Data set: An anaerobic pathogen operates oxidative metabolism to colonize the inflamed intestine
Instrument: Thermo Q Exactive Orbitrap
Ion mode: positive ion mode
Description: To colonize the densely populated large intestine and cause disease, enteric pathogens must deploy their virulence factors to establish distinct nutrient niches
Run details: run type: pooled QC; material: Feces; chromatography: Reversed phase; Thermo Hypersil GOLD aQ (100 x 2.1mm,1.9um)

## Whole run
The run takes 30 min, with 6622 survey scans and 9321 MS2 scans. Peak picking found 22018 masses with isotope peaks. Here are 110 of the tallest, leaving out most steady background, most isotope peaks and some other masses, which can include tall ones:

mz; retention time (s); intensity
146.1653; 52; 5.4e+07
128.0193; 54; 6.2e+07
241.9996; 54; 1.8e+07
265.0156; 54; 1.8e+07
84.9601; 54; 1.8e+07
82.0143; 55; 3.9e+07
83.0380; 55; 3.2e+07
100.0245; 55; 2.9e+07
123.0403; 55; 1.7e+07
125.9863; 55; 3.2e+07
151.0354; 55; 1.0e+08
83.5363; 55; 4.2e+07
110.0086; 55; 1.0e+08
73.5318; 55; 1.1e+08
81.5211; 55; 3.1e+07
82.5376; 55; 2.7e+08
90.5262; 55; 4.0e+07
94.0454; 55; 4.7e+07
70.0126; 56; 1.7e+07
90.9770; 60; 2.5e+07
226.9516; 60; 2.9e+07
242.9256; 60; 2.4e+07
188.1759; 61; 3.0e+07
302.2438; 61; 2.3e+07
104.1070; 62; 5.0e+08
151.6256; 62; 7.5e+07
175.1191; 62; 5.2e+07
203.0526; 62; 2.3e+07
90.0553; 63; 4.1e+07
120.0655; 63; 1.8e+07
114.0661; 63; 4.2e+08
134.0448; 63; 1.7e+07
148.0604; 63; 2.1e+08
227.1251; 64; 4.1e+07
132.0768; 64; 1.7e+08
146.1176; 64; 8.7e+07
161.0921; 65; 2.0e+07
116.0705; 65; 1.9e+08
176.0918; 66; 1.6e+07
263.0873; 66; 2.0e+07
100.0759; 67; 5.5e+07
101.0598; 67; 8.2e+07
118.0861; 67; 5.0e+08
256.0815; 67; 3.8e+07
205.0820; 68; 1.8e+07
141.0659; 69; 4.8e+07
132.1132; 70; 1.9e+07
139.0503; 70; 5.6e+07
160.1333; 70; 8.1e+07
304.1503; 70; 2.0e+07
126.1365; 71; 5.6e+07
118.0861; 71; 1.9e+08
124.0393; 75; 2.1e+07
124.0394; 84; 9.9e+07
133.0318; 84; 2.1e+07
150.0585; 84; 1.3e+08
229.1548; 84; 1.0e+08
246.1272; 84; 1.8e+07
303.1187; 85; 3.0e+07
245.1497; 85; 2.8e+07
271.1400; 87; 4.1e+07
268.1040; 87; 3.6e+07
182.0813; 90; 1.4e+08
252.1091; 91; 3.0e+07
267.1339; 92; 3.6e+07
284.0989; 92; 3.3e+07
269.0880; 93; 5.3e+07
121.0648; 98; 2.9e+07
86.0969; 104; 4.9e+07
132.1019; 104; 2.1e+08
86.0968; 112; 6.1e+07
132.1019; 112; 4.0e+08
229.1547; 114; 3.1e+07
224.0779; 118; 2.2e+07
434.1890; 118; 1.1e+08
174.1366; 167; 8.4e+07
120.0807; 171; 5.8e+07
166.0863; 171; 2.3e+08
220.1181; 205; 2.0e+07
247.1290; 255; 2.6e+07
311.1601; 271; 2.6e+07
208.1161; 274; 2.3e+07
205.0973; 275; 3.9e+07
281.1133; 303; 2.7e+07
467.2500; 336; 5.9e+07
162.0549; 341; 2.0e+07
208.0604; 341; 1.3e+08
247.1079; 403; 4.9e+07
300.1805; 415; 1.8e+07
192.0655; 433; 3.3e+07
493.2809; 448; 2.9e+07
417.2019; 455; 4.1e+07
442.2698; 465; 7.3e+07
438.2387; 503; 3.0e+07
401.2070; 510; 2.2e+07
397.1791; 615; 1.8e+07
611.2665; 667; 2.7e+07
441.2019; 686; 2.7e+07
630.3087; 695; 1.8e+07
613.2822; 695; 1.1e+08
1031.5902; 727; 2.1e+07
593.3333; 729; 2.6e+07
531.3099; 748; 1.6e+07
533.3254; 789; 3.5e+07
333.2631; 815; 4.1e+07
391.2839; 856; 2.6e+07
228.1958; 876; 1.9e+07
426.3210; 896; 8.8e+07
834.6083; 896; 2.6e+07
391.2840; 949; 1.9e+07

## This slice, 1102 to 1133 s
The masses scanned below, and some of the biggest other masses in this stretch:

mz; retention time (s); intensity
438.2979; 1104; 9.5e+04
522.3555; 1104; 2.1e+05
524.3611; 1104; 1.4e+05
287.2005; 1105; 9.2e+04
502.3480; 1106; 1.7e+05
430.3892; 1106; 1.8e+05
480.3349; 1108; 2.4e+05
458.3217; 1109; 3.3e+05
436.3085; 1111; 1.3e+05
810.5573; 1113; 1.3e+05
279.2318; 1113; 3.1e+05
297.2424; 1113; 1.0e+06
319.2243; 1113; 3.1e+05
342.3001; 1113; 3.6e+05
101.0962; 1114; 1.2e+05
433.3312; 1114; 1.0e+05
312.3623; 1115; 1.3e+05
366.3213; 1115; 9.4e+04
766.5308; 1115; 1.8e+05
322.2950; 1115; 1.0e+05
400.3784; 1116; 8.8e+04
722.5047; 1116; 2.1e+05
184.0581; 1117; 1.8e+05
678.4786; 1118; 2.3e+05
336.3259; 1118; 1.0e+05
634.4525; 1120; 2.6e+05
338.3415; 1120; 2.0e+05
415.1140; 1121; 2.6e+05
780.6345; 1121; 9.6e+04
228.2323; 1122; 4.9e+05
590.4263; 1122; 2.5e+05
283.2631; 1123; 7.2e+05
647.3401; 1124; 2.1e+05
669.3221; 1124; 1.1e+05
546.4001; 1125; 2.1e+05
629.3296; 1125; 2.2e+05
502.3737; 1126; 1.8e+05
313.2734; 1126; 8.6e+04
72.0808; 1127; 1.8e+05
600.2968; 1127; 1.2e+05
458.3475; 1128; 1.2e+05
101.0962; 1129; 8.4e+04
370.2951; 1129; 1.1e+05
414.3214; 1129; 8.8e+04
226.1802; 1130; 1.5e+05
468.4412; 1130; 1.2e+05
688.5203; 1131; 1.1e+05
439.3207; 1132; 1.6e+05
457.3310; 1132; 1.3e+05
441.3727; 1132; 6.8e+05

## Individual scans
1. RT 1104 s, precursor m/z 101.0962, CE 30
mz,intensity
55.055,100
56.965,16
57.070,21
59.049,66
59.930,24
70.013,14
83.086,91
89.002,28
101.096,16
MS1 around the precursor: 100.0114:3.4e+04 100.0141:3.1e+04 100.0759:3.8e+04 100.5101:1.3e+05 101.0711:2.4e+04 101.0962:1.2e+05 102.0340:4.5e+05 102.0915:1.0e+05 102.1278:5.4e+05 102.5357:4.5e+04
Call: C6H13O+; most likely C6H12O as [M+H]+. No structure assigned. (p = 0.90) The spectrum may be mixed.
Fragment ions:
55.055 C4H7+ loss of C2H6O
57.070 C4H9+ loss of C2H4O
59.049 C3H7O+ loss of C3H6
83.086 C6H11+ loss of H2O
101.096 precursor
Chance of each structure for C6H12O [M+H]+:
Methyl isobutyl ketone, CC(=O)CC(C)C (0.34)
3-Hexen-1-ol, CCC=CCCO (0.03)
Ethyl isopropyl ketone, CCC(=O)C(C)C (0.03)
something else (0.60)

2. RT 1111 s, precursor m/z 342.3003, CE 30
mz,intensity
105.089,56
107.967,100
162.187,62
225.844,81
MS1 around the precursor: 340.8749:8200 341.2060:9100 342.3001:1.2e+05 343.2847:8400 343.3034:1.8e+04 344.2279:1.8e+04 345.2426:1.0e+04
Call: Ion formula probably C20H40NO3+.

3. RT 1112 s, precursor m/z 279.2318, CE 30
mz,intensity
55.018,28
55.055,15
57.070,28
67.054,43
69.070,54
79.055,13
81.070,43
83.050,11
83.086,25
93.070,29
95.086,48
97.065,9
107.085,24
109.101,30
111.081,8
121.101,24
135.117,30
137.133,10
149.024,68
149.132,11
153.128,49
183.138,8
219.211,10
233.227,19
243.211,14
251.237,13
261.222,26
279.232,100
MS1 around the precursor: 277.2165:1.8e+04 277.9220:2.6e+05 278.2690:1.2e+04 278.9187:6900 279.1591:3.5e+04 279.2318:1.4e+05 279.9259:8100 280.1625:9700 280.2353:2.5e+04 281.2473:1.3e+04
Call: Ion formula C18H31O2+; adduct and structure open. (p = 1.00). Likely class: Fatty Acyls.
Fragment ions:
55.018 C3H3O+
55.055 C4H7+
57.070 C4H9+
67.054 C5H7+
69.070 C5H9+
79.055 C6H7+
81.070 C6H9+
83.050 C5H7O+
83.086 C6H11+
93.070 C7H9+
95.086 C7H11+
97.065 C6H9O+
107.085 C8H11+
109.101 C8H13+
111.081 C7H11O+
121.101 C9H13+
135.117 C10H15+
137.133 C10H17+
149.132 C11H17+
153.128 C10H17O+
183.138 C11H19O2+ loss of C7H12
219.211 C16H27+ loss of C2H4O2
233.227 C17H29+ loss of CH2O2
243.211 C18H27+ loss of 2 H2O
251.237 C17H31O+ loss of CO
261.222 C18H29O+ loss of H2O
279.232 precursor

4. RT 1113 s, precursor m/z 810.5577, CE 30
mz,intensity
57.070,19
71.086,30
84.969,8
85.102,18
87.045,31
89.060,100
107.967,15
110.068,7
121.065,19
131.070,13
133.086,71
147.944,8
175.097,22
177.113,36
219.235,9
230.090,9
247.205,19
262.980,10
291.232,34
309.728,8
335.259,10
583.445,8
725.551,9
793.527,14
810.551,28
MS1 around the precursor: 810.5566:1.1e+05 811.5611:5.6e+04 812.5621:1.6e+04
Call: C41H80NO14+; most likely C41H76O14 as [M+NH4]+. No structure assigned. (p = 0.92). Likely class: Phenol ethers.
Fragment ions:
57.070 C4H9+
71.086 C5H11+
85.102 C6H13+
87.045 C4H7O2+
89.060 C4H9O2+
121.065 C8H9O+
131.070 C6H11O3+
133.086 C6H13O3+
175.097 C8H15O4+
177.113 C8H17O4+
291.232 C19H31O2+
335.259 C21H35O3+
810.551 precursor
Chance of each structure for C41H76O14 [M+NH4]+:
CCCCCCCCCc1ccc(OCCOCCOCCOCCOCCOCCOCCOCCOCCOCCOCCOCCOCCO)cc1 (0.46)
CCCCCCC(C)(C)c1ccc(OCCOCCOCCOCCOCCOCCOCCOCCOCCOCCOCCOCCOCCO)cc1 (0.07)
CCC(C)CCC(CC)c1ccc(OCCOCCOCCOCCOCCOCCOCCOCCOCCOCCOCCOCCOCCO)cc1 (0.05)
CCCCCC(C)(CC)c1ccc(OCCOCCOCCOCCOCCOCCOCCOCCOCCOCCOCCOCCOCCO)cc1 (0.04)
something else (0.38)

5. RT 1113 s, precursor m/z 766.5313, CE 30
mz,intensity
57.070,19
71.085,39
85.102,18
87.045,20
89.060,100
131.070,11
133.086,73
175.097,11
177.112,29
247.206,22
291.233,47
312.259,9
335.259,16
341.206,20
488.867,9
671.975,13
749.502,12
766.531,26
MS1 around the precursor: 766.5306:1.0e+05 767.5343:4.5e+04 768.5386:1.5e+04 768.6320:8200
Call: [M+NH4]+ of C39H72O13; a weak lead is CCCCCCCCCc1ccc(OCCOCCOCCOCCOCCOCCOCCOCCOCCOCCOCCOCCO)cc1 or something close to it. (p = 0.53). Likely class: Phenol ethers.
Fragment ions:
57.070 C4H9+
71.085 C5H11+
85.102 C6H13+
87.045 C4H7O2+
89.060 C4H9O2+
131.070 C6H11O3+
133.086 C6H13O3+
175.097 C8H15O4+
177.112 C8H17O4+
247.206 C17H27O+
291.233 C19H31O2+
335.259 C21H35O3+
766.531 precursor
Chance of each structure for C39H72O13 [M+NH4]+:
CCCCCCCCCc1ccc(OCCOCCOCCOCCOCCOCCOCCOCCOCCOCCOCCOCCO)cc1 (0.34)
CCCCCCC(C)(C)c1ccc(OCCOCCOCCOCCOCCOCCOCCOCCOCCOCCOCCOCCO)cc1 (0.10)
CCC(C)CCC(CC)c1ccc(OCCOCCOCCOCCOCCOCCOCCOCCOCCOCCOCCOCCO)cc1 (0.06)
CCCCC(CCCC)c1ccc(OCCOCCOCCOCCOCCOCCOCCOCCOCCOCCOCCOCCO)cc1 (0.03)
something else (0.47)

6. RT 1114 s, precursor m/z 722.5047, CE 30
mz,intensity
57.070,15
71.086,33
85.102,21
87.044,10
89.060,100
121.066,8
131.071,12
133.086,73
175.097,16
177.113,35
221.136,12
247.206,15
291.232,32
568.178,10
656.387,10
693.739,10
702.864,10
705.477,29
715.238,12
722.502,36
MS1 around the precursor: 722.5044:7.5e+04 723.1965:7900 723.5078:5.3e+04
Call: [M+NH4]+ of C37H68O12; a weak lead is CCCCCCCCCc1ccc(OCCOCCOCCOCCOCCOCCOCCOCCOCCOCCOCCO)cc1 or something close to it. (p = 0.52). Likely class: Phenol ethers.
Fragment ions:
57.070 C4H9+
71.086 C5H11+
85.102 C6H13+
87.044 C4H7O2+
89.060 C4H9O2+
121.066 C8H9O+
131.071 C6H11O3+
133.086 C6H13O3+
175.097 C8H15O4+
177.113 C8H17O4+
247.206 C17H27O+
291.232 C19H31O2+
705.477 C37H69O12+ loss of NH3
722.502 precursor
Chance of each structure for C37H68O12 [M+NH4]+:
CCCCCCCCCc1ccc(OCCOCCOCCOCCOCCOCCOCCOCCOCCOCCOCCO)cc1 (0.37)
CCCCCCC(C)(C)c1ccc(OCCOCCOCCOCCOCCOCCOCCOCCOCCOCCOCCO)cc1 (0.11)
CCC(C)CCC(CC)c1ccc(OCCOCCOCCOCCOCCOCCOCCOCCOCCOCCOCCO)cc1 (0.06)
something else (0.46)

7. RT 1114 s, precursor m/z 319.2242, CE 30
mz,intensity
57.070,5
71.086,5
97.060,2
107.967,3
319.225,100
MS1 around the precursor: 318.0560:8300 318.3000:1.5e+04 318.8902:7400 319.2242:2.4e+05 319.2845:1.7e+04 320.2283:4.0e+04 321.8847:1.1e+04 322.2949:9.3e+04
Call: Probably FA 18:2;O, C18H32O3, as [M+Na]+. Another ion of the same compound would help confirm this. (p = 0.70).
Fragment ions:
57.070 C4H9+
71.086 C5H11+
319.225 precursor

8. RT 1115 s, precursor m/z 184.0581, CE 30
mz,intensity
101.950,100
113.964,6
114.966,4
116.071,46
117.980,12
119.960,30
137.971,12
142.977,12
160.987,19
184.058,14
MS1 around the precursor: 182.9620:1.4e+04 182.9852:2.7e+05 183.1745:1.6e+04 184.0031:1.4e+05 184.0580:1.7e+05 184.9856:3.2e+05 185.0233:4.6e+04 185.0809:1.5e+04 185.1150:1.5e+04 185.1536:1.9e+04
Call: Likely inorganic or metal-containing ion. (p = 0.80)

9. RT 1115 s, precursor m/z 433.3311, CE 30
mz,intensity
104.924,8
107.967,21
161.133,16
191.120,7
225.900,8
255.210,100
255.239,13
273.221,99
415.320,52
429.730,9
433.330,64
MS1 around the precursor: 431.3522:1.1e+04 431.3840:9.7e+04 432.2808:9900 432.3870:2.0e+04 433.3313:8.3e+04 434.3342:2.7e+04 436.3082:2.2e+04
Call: Ion formula C27H45O4+; adduct and structure open. (p = 1.00).
Fragment ions:
161.133 C12H17+
255.210 C19H27+
273.221 C19H29O+
415.320 C27H43O3+ loss of H2O
433.330 precursor

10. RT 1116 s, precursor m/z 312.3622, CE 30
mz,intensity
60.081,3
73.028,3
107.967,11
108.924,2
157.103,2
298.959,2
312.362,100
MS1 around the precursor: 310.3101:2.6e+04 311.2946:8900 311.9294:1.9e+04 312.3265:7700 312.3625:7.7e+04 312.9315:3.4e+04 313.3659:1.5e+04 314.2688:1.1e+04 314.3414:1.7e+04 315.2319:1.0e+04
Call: Low-mass fragments fit 73.028 C3H5O2+, 60.081 C3H10N+.

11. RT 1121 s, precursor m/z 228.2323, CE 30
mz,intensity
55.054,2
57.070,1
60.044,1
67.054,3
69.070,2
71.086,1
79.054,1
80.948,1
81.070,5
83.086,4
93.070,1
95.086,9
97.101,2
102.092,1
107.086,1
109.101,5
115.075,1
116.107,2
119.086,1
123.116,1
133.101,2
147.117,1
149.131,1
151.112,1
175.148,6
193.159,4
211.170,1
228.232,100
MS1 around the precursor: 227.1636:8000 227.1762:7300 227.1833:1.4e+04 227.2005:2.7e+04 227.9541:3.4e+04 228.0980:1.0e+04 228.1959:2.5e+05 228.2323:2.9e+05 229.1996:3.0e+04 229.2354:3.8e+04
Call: C14H30NO+; most likely C14H29NO as [M+H]+. No structure assigned. (p = 0.95).
Fragment ions:
55.054 C4H7+
57.070 C4H9+
60.044 C2H6NO+
67.054 C5H7+
69.070 C5H9+
71.086 C5H11+
79.054 C6H7+
81.070 C6H9+
83.086 C6H11+
93.070 C7H9+
95.086 C7H11+
97.101 C7H13+
102.092 C5H12NO+
107.086 C8H11+
109.101 C8H13+
116.107 C6H14NO+
123.116 C9H15+
228.232 precursor
Chance of each structure for C14H29NO [M+H]+:
2-aminotetradec-3-en-1-ol, CCCCCCCCCCC=CC(N)CO (0.27)
something else (0.73)

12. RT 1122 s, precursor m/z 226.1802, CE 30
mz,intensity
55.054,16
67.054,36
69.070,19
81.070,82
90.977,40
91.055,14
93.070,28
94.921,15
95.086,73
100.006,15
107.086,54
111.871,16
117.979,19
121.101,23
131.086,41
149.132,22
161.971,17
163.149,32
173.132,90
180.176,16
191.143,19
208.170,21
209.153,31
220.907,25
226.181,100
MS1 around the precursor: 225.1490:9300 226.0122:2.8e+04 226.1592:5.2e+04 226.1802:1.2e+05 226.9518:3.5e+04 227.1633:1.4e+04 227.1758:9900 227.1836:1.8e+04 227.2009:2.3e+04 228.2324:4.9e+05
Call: Ion formula C13H24NO2+; adduct and structure open. (p = 0.98).
Fragment ions:
55.054 C4H7+
67.054 C5H7+
69.070 C5H9+
81.070 C6H9+
91.055 C7H7+
93.070 C7H9+
95.086 C7H11+
107.086 C8H11+
121.101 C9H13+
131.086 C10H11+
149.132 C11H17+ loss of C2H7NO2
163.149 C12H19+ loss of CH5NO2
173.132 C13H17+ loss of 2 H2O + NH3
180.176 C12H22N+ loss of CH2O2
191.143 C13H19O+ loss of H2O + NH3
208.170 C13H22NO+ loss of H2O
209.153 C13H21O2+ loss of NH3
226.181 precursor

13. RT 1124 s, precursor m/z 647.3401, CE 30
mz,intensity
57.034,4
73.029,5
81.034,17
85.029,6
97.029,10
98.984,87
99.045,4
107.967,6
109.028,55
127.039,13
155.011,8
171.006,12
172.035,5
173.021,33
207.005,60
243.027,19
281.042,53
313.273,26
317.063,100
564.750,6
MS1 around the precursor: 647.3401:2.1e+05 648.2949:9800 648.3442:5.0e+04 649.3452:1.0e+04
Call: Low-mass fragments fit 127.039 C6H7O3+, 109.028 C6H5O2+, 97.029 C5H5O2+.

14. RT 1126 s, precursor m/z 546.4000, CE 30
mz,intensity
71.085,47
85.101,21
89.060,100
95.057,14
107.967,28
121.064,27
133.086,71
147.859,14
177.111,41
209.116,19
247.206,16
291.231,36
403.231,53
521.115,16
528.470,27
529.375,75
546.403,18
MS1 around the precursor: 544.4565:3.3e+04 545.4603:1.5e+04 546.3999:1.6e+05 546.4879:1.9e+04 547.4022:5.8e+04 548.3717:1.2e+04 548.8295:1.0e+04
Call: Tentatively CCCCCCCCCc1ccc(OCCOCCOCCOCCOCCOCCOCCO)cc1 (C29H52O8, [M+NH4]+). (p = 0.62). Likely class: Phenol ethers.
Fragment ions:
71.085 C5H11+
85.101 C6H13+
121.064 C8H9O+
247.206 C17H27O+
291.231 C19H31O2+
529.375 C29H53O8+ loss of NH3
546.403 precursor
Chance of each structure for C29H52O8 [M+NH4]+:
CCCCCCCCCc1ccc(OCCOCCOCCOCCOCCOCCOCCO)cc1 (0.62)
CCCCCCC(C)(C)c1ccc(OCCOCCOCCOCCOCCOCCOCCO)cc1 (0.07)
something else (0.31)

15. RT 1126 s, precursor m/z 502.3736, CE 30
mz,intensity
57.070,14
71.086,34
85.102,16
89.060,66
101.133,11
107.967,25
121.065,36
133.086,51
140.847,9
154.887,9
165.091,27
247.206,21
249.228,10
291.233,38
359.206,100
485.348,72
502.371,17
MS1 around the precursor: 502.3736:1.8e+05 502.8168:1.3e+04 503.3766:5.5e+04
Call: C27H52NO7+; most likely C27H48O7 as [M+NH4]+. No structure assigned. (p = 0.94). Likely class: Benzene and substituted derivatives.
Fragment ions:
57.070 C4H9+
71.086 C5H11+
85.102 C6H13+
101.133 C7H17+
121.065 C8H9O+
165.091 C10H13O2+
247.206 C17H27O+
359.206 C18H31O7+
485.348 C27H49O7+ loss of NH3
502.371 precursor
Chance of each structure for C27H48O7 [M+NH4]+:
CCCCCCC(C)(C)c1ccc(OCCOCCOCCOCCOCCOCCO)cc1 (0.21)
CCCCCCCCCc1ccc(OCCOCCOCCOCCOCCOCCO)cc1 (0.14)
something else (0.65)

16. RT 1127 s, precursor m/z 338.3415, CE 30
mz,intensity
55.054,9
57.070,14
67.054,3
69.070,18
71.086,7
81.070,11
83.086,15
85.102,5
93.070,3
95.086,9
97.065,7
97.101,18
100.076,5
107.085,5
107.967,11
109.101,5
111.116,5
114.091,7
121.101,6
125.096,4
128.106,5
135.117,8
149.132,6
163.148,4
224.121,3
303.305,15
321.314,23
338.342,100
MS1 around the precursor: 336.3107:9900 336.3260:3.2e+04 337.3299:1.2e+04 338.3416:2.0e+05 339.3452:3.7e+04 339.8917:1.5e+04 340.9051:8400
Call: [M+H]+ of FA 22:1 amide, C22H43NO. (p = 0.95).
Fragment ions:
55.054 C4H7+
57.070 C4H9+
67.054 C5H7+
69.070 C5H9+
71.086 C5H11+
81.070 C6H9+
83.086 C6H11+
85.102 C6H13+
93.070 C7H9+
95.086 C7H11+
97.065 C6H9O+
97.101 C7H13+
100.076 C5H10NO+
107.085 C8H11+
109.101 C8H13+
111.116 C8H15+
114.091 C6H12NO+
121.101 C9H13+
125.096 C8H13O+
128.106 C7H14NO+
135.117 C10H15+
149.132 C11H17+
163.148 C12H19+
303.305 C22H39+ loss of H2O + NH3
321.314 C22H41O+ loss of NH3
338.342 precursor

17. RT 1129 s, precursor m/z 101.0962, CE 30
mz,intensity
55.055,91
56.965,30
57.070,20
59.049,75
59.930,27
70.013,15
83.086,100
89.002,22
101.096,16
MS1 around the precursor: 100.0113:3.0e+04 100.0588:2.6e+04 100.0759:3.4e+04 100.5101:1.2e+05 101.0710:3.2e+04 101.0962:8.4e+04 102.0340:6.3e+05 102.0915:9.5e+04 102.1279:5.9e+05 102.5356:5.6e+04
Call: C6H13O+; most likely C6H12O as [M+H]+. No structure assigned. (p = 0.90) The spectrum may be mixed.
Fragment ions:
55.055 C4H7+ loss of C2H6O
57.070 C4H9+ loss of C2H4O
59.049 C3H7O+ loss of C3H6
83.086 C6H11+ loss of H2O
101.096 precursor
Chance of each structure for C6H12O [M+H]+:
Methyl isobutyl ketone, CC(=O)CC(C)C (0.34)
3-Hexen-1-ol, CCC=CCCO (0.03)
Ethyl isopropyl ketone, CCC(=O)C(C)C (0.03)
something else (0.60)

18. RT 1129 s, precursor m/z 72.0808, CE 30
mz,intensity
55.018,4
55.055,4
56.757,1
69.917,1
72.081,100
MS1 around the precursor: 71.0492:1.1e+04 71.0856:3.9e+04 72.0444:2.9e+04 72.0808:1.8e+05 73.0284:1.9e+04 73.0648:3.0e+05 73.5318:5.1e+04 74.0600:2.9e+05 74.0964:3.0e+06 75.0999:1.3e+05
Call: Ion formula C4H10N+; adduct and structure open.

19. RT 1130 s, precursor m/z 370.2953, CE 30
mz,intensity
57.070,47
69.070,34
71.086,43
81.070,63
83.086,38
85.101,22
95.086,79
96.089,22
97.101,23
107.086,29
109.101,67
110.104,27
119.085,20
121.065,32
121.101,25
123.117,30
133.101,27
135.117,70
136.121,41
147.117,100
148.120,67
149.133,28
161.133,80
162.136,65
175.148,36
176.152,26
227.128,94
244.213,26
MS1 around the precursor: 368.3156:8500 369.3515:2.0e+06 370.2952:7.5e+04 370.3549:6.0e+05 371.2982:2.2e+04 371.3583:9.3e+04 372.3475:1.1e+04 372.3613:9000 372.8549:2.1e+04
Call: C21H40NO4+; most likely C21H36O4 as [M+NH4]+. No structure assigned. (p = 0.83) The spectrum may be mixed.
Fragment ions:
57.070 C4H9+
69.070 C5H9+
71.086 C5H11+
81.070 C6H9+
83.086 C6H11+
85.101 C6H13+
95.086 C7H11+
97.101 C7H13+
107.086 C8H11+
109.101 C8H13+
119.085 C9H11+
121.065 C8H9O+
121.101 C9H13+
123.117 C9H15+
133.101 C10H13+
135.117 C10H15+
147.117 C11H15+
149.133 C11H17+
161.133 C12H17+
175.148 C13H19+
227.128 C12H19O4+

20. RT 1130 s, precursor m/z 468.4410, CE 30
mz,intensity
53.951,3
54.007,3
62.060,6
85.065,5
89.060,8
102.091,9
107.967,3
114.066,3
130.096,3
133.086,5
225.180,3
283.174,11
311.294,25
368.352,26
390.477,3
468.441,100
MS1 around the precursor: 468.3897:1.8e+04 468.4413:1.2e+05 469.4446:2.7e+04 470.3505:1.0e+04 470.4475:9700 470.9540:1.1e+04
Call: Ion formula probably C29H58NO3+. (p = 0.80).
Fragment ions:
62.060 C2H8NO+
85.065 C5H9O+
102.091 C5H12NO+
311.294 C20H39O2+
368.352 C23H46NO2+
468.441 precursor
Chance of each structure for C29H57NO3 [M+H]+:
CCCCCCCCCCCCCCCCCC(=O)OCCN1C(C)(C)CC(O)CC1(C)C (0.16)
CCCCCCCCCCCCCCCCCCOC(=O)CN1C(C)(C)CC(O)CC1(C)C (0.04)
something else (0.80)

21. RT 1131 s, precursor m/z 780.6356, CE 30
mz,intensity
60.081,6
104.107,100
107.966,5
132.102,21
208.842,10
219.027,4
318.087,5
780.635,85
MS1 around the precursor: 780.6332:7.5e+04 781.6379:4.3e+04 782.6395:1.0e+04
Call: C46H86NO8+; most likely C46H86NO8 as [M]+. No structure assigned. (p = 0.88). Likely class: Glycerolipids.
Fragment ions:
60.081 C3H10N+
104.107 C5H14NO+
132.102 C6H14NO2+
780.635 precursor

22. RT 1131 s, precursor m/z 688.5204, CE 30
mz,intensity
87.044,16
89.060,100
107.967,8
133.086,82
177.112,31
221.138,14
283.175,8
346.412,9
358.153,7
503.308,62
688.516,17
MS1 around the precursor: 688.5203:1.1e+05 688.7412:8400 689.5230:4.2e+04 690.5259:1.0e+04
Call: C34H74NO12+; most likely C34H70O12 as [M+NH4]+. No structure assigned. (p = 0.88). Likely class: Organooxygen compounds.
Fragment ions:
87.044 C4H7O2+
89.060 C4H9O2+
133.086 C6H13O3+
177.112 C8H17O4+
221.138 C10H21O5+
283.175 C12H27O7+
503.308 C22H47O12+
688.516 precursor
Chance of each structure for C34H70O12 [M+NH4]+:
CCCCCCCCCCCCOCCOCCOCCOCCOCCOCCOCCOCCOCCOCCOCCO (0.36)
CCCCCCCCCCC(C)OCCOCCOCCOCCOCCOCCOCCOCCOCCOCCOCCO (in silico) (0.04)
something else (0.60)

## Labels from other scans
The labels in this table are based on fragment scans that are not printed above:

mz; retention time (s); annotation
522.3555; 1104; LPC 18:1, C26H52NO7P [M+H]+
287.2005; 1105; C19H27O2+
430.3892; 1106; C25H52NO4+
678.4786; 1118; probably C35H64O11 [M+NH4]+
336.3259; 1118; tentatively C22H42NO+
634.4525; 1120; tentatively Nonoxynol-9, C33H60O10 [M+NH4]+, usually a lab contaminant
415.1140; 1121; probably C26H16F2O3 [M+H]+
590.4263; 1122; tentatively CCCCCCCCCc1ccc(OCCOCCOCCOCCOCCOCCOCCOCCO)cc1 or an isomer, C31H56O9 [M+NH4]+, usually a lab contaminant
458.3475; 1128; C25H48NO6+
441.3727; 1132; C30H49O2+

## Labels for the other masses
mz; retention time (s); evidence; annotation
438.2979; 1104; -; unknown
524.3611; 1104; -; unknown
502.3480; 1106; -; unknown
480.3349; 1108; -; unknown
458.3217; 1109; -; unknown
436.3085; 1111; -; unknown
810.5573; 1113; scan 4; probably C41H76O14 [M+NH4]+
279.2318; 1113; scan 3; C18H31O2+
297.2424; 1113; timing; probably [M+H]+ of the molecule that gives 319.2243 (likely FA 18:2;O)
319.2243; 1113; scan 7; likely FA 18:2;O, C18H32O3 [M+Na]+
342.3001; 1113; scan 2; tentatively C20H40NO3+
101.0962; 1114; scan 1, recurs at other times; probably C6H12O [M+H]+ (the spectrum may be mixed) (perhaps background, or a peak's tail)
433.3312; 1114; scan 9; C27H45O4+
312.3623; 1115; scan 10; unknown
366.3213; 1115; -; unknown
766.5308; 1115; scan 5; tentatively CCCCCCCCCc1ccc(OCCOCCOCCOCCOCCOCCOCCOCCOCCOCCOCCOCCO)cc1 or an isomer, C39H72O13 [M+NH4]+, usually a lab contaminant
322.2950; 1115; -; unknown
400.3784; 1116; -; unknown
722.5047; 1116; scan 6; tentatively CCCCCCCCCc1ccc(OCCOCCOCCOCCOCCOCCOCCOCCOCCOCCOCCO)cc1 or an isomer, C37H68O12 [M+NH4]+, usually a lab contaminant
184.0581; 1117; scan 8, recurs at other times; probably an inorganic or metal-containing ion (perhaps background, or a peak's tail)
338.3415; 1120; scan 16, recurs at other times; FA 22:1 amide, C22H43NO [M+H]+, usually a lab contaminant (perhaps background, or a peak's tail)
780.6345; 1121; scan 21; probably C46H86NO8 [M]+
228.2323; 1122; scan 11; probably C14H29NO [M+H]+
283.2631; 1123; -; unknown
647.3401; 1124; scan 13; unknown
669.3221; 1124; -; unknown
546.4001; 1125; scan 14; tentatively CCCCCCCCCc1ccc(OCCOCCOCCOCCOCCOCCOCCO)cc1, C29H52O8 [M+NH4]+, usually a lab contaminant
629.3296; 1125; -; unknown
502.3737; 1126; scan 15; probably C27H48O7 [M+NH4]+
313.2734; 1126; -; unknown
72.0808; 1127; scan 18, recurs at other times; probably C4H10N+ (perhaps background, or a peak's tail)
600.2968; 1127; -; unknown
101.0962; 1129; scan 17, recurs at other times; probably C6H12O [M+H]+ (the spectrum may be mixed) (perhaps background, or a peak's tail)
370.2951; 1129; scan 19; probably C21H36O4 [M+NH4]+ (the spectrum may be mixed)
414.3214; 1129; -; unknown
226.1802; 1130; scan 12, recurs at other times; C13H24NO2+ (perhaps background, or a peak's tail)
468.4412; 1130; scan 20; tentatively C29H58NO3+
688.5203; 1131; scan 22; probably C34H70O12 [M+NH4]+
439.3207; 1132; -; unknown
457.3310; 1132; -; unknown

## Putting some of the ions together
- At 1113 s, 2 masses probably come from one molecule, likely FA 18:2;O (C18H32O3): 319.2243 [M+Na]+ and 297.2424 [M+H]+.